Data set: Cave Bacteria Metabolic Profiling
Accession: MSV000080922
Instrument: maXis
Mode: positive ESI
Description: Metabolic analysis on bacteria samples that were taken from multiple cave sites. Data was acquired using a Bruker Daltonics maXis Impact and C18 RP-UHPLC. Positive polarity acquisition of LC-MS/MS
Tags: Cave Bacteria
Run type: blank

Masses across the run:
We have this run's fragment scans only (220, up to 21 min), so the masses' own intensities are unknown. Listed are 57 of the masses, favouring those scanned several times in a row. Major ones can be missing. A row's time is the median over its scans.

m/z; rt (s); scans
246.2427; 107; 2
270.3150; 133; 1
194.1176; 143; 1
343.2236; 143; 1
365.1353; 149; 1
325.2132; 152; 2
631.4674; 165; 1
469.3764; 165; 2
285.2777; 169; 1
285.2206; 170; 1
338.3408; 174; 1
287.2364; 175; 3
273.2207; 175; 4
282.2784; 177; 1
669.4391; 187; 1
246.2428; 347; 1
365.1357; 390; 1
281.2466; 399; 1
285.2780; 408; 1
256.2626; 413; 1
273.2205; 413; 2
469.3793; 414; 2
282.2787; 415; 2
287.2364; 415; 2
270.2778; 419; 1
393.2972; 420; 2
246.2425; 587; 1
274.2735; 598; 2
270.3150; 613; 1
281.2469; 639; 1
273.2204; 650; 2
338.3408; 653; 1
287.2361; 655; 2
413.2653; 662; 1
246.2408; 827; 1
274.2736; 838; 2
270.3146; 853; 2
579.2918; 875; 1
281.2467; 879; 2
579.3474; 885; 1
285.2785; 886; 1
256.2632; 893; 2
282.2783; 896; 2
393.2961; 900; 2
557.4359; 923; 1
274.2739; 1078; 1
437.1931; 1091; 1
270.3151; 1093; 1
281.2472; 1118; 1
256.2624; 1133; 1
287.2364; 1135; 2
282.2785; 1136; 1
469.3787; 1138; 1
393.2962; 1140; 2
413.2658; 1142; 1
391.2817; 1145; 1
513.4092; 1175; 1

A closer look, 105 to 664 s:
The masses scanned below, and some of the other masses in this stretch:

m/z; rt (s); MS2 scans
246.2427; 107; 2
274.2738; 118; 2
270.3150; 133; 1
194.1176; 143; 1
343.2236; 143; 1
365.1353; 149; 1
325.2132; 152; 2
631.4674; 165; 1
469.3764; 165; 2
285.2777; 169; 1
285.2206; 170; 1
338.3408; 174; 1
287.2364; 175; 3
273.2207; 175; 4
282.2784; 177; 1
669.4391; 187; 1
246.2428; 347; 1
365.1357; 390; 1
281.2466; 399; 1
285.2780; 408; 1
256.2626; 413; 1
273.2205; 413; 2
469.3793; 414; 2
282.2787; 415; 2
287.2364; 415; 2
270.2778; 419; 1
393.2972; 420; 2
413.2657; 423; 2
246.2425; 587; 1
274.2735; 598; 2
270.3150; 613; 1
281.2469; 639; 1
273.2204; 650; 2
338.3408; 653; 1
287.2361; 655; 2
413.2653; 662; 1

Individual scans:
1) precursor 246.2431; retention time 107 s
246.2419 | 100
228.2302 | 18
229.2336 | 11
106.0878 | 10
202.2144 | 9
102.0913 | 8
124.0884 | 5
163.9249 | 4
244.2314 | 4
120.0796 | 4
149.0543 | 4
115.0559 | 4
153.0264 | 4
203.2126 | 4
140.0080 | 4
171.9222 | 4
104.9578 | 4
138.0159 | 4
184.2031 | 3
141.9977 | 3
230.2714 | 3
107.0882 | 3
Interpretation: Ion formula probably C14H32NO2+.

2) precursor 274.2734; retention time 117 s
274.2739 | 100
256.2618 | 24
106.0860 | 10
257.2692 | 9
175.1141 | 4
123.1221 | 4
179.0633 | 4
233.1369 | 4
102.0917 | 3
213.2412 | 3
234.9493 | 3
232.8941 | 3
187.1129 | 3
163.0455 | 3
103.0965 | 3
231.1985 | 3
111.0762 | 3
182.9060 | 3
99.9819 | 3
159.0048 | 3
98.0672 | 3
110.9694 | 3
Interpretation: Ion formula probably C16H36NO2+.

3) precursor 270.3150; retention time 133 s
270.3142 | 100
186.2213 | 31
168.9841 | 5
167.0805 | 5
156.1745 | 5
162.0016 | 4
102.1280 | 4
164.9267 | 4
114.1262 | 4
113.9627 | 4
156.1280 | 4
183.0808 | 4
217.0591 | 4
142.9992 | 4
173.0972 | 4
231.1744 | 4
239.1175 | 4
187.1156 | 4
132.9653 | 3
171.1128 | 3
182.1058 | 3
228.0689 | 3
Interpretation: Ion formula probably C18H40N+.

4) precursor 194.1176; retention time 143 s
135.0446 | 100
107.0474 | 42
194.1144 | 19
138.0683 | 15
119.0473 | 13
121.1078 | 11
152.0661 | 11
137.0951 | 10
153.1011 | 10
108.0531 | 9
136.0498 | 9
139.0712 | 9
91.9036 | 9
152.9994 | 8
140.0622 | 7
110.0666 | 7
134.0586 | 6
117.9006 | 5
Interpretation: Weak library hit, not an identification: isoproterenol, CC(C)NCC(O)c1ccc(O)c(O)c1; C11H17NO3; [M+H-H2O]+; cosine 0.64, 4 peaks. Formula candidates: C11H16NO2+, score 0.44. Neutral losses: C3H9N to 135.0446.

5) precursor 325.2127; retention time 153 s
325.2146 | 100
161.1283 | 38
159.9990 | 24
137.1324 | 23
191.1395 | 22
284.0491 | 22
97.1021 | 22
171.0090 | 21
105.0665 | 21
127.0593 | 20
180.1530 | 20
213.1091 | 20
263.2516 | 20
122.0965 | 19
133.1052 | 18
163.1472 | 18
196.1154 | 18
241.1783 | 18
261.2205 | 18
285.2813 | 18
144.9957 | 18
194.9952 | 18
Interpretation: Ion formula probably C20H30NaO2+. Another ion of the same compound would help confirm this. Much of the strong signal is not assigned to this ion.

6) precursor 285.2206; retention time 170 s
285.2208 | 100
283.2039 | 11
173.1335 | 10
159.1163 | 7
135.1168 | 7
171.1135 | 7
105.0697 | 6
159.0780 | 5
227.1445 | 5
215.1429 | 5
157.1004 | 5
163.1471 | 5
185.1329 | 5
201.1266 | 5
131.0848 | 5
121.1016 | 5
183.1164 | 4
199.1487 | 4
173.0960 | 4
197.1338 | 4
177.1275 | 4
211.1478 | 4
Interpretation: Ion formula probably C20H29O+.
Annotated peaks:
  105.0697 C8H9+
  121.1016 C9H13+
  131.0848 C10H11+
  135.1168 C10H15+
  157.1004 C12H13+
  159.1163 C12H15+
  163.1471 C12H19+
  173.0960 C12H13O+
  173.1335 C13H17+
  177.1275 C12H17O+
  183.1164 C14H15+
  185.1329 C14H17+
  197.1338 C15H17+
  199.1487 C15H19+
  201.1266 C14H17O+
  211.1478 C16H19+
  215.1429 C15H19O+
  227.1445 C16H19O+
  285.2208 C20H29O+ precursor

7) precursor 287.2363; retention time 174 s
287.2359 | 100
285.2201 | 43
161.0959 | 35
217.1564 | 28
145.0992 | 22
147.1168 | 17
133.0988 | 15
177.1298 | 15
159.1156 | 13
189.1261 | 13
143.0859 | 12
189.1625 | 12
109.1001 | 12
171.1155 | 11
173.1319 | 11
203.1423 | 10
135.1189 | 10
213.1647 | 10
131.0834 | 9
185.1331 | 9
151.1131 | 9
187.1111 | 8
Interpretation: The ion is C20H31O+.
Annotated peaks:
  109.1001 C8H13+
  143.0859 C11H11+
  147.1168 C11H15+
  151.1131 C10H15O+
  159.1156 C12H15+
  161.0959 C11H13O+
  171.1155 C13H15+
  173.1319 C13H17+
  185.1331 C14H17+
  187.1111 C13H15O+
  189.1261 C13H17O+
  189.1625 C14H21+
  203.1423 C14H19O+
  213.1647 C16H21+
  217.1564 C15H21O+
  287.2359 C20H31O+ precursor

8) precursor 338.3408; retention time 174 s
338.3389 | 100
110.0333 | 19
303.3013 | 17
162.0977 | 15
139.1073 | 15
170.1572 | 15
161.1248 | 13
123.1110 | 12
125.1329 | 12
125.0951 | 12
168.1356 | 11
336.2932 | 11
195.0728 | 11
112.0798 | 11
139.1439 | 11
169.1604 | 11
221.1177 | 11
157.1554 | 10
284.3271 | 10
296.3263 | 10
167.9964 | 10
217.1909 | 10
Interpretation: Ion formula probably C22H44NO+. This scan alone may not settle the call. Much of the strong signal is not assigned to this ion.

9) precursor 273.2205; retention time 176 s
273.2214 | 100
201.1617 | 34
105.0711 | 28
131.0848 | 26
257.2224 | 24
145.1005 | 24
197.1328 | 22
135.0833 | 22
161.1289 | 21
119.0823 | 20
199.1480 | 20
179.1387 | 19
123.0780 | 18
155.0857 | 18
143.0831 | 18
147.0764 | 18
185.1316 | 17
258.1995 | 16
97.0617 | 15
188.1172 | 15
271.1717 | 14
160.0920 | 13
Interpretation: Ion formula probably C19H29O+. Much of the strong signal is not assigned to this ion.

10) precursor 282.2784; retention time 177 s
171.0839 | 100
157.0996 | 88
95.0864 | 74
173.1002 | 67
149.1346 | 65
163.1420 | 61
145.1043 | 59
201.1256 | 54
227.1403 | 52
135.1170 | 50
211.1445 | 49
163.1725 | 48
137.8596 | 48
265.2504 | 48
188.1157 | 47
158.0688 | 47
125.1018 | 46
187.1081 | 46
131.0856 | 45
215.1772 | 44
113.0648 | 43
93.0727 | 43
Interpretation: Ion formula probably C18H36NO+. This scan alone may not settle the call. Much of the strong signal is not assigned to this ion.

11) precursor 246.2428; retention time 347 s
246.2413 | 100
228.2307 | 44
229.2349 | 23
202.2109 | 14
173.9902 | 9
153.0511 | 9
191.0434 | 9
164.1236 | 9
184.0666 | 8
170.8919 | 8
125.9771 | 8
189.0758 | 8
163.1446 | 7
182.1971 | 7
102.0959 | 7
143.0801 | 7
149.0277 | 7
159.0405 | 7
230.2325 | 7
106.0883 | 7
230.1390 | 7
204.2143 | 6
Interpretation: Ion formula probably C14H32NO2+.

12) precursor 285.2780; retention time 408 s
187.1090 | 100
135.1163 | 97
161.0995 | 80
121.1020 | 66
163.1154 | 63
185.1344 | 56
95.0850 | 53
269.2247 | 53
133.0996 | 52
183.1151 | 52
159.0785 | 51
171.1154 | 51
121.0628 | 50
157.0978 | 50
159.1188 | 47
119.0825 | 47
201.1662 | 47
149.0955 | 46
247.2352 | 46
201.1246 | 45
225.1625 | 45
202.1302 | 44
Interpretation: Ion formula probably C18H37O2+. This scan alone may not settle the call.

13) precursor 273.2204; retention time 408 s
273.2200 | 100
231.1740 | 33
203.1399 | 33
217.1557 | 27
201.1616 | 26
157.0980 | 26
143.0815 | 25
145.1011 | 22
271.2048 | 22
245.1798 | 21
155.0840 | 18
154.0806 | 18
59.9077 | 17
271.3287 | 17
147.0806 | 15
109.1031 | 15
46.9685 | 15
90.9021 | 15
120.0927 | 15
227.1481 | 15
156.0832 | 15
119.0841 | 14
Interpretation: Ion formula probably C19H29O+. This scan alone may not settle the call. Much of the strong signal is not assigned to this ion.

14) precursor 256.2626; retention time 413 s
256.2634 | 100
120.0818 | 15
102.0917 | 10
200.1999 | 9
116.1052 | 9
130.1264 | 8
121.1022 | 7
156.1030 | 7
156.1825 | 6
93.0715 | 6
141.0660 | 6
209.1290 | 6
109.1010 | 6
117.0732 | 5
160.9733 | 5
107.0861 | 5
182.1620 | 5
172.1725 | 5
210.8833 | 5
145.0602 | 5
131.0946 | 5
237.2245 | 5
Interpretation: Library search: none. Formula candidates: C16H34NO+, score 0.27. Neutral losses: C4H8 to 200.1999.

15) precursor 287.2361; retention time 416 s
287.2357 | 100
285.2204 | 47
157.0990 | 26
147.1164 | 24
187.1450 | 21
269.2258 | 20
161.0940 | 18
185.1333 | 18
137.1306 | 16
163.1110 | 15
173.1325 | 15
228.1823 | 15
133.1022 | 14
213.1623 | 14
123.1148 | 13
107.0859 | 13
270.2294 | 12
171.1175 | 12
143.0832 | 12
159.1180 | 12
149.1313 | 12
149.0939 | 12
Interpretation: The ion is C20H31O+.

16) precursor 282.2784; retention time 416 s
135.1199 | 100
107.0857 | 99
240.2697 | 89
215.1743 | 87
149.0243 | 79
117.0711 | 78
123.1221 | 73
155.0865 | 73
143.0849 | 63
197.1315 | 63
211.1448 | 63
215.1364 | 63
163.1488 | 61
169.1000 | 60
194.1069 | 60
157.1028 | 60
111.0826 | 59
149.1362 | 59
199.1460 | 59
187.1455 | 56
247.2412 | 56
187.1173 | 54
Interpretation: Ion formula probably C18H36NO+. This scan alone may not settle the call. Much of the strong signal is not assigned to this ion.

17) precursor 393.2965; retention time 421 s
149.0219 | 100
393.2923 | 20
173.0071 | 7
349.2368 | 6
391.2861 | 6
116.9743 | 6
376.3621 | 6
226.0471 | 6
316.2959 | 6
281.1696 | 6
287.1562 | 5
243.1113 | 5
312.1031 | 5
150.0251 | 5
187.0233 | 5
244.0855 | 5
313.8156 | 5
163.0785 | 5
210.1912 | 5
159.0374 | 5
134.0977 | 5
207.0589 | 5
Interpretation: C22H42NaO4+; most likely C22H42O4 as [M+Na]+. No structure assigned. This scan alone may not settle the call.
Candidates for C22H42O4 [M+Na]+, with the chance of each:
  Dioctyl adipate, CCCCCCCCOC(=O)CCCCC(=O)OCCCCCCCC (16%)
  other (84%)
Annotated peaks:
  281.1696 C14H26NaO4+
  349.2368 C19H34NaO4+

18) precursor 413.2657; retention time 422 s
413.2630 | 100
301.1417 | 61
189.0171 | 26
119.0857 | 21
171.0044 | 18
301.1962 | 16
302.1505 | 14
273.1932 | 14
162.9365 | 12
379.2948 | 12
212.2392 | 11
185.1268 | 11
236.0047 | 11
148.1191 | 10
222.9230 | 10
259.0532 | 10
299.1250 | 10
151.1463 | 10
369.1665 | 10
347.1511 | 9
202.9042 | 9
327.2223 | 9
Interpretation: Ion formula probably C24H38NaO4+.

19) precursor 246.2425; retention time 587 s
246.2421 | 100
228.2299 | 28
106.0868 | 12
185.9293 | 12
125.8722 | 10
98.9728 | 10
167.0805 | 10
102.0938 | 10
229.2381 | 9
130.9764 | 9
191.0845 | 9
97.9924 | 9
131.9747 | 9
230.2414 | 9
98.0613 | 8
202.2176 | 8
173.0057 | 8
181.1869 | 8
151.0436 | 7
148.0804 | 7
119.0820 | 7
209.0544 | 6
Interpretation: Ion formula probably C14H32NO2+.

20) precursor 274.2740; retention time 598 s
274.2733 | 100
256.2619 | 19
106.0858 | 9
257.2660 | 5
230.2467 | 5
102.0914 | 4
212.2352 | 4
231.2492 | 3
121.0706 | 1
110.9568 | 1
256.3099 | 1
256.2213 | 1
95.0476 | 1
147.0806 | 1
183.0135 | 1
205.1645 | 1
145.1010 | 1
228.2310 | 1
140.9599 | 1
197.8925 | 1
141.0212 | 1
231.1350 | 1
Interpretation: The ion is C16H36NO2+.
Candidates, with the chance of each:
  Palmitic acid, CCCCCCCCCCCCCCCC(=O)O as [M+NH4]+ (24%)
  Lauryldiethanolamine, CCCCCCCCCCCCN(CCO)CCO as [M+H]+ (9%)
  other (67%)
Annotated peaks:
  102.0914 C5H12NO+
  106.0858 C4H12NO2+
  212.2352 C14H30N+
  228.2310 C14H30NO+
  230.2467 C14H32NO+
  256.2619 C16H34NO+
  274.2733 C16H36NO2+ precursor

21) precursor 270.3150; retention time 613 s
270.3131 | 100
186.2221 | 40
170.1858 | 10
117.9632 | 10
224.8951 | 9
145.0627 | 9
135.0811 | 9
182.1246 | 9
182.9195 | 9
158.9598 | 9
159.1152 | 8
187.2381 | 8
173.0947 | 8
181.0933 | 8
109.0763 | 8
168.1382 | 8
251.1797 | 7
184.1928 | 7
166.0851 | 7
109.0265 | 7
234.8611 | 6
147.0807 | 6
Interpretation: Ion formula probably C18H40N+.

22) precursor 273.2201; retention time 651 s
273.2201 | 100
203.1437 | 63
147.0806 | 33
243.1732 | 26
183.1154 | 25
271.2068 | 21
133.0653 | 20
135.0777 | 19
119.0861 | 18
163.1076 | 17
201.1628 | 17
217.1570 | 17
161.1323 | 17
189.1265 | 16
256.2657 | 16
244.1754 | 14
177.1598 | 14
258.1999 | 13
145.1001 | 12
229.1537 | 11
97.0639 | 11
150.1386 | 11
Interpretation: Ion formula probably C19H29O+.
Annotated peaks:
  97.0639 C6H9O+
  119.0861 C9H11+
  133.0653 C9H9O+
  145.1001 C11H13+
  147.0806 C10H11O+
  161.1323 C12H17+
  189.1265 C13H17O+
  201.1628 C15H21+
  203.1437 C14H19O+
  217.1570 C15H21O+
  243.1732 C17H23O+
  273.2201 C19H29O+ precursor

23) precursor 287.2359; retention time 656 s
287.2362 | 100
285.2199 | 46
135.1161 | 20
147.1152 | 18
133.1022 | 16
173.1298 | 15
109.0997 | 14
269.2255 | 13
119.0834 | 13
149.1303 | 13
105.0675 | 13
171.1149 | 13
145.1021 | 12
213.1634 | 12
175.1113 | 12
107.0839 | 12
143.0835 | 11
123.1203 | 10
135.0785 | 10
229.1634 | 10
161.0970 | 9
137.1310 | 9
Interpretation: The ion is C20H31O+.
Annotated peaks:
  107.0839 C8H11+
  109.0997 C8H13+
  133.1022 C10H13+
  135.1161 C10H15+
  137.1310 C10H17+
  145.1021 C11H13+
  147.1152 C11H15+
  161.0970 C11H13O+
  175.1113 C12H15O+
  213.1634 C16H21+
  269.2255 C20H29+
  287.2362 C20H31O+ precursor

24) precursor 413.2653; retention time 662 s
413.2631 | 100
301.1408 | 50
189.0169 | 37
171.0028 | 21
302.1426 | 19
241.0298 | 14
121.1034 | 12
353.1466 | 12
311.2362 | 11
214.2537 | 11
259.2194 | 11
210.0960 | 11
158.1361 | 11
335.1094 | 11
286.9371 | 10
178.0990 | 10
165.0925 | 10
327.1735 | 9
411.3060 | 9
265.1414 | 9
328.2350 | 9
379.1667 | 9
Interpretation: Ion formula probably C24H38NaO4+.

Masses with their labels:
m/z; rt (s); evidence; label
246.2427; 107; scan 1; tentatively C14H32NO2+
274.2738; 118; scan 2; tentatively C16H36NO2+
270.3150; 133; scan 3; tentatively C18H40N+
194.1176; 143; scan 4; unknown
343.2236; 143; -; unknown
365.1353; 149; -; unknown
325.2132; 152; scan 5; tentatively C20H30NaO2+ (the spectrum may be mixed)
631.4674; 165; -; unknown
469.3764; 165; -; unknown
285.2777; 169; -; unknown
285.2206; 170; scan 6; tentatively C20H29O+
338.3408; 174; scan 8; tentatively C22H44NO+ (the spectrum may be mixed)
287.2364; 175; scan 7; C20H31O+
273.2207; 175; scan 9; tentatively C19H29O+ (the spectrum may be mixed)
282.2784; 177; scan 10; tentatively C18H36NO+ (the spectrum may be mixed)
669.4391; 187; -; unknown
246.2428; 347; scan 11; tentatively C14H32NO2+
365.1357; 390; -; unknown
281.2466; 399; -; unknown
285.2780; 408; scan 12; tentatively C18H37O2+
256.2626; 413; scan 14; unknown
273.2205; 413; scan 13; tentatively C19H29O+ (the spectrum may be mixed)
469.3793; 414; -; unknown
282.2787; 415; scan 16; tentatively C18H36NO+ (the spectrum may be mixed)
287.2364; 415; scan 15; probably C20H31O+
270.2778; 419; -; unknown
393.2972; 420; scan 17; probably C22H42O4 [M+Na]+
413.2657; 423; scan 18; tentatively C24H38NaO4+
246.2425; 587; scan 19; tentatively C14H32NO2+
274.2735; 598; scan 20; C16H36NO2+
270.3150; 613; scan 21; tentatively C18H40N+
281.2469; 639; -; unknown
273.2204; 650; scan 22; tentatively C19H29O+
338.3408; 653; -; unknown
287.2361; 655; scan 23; C20H31O+
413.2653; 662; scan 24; tentatively C24H38NaO4+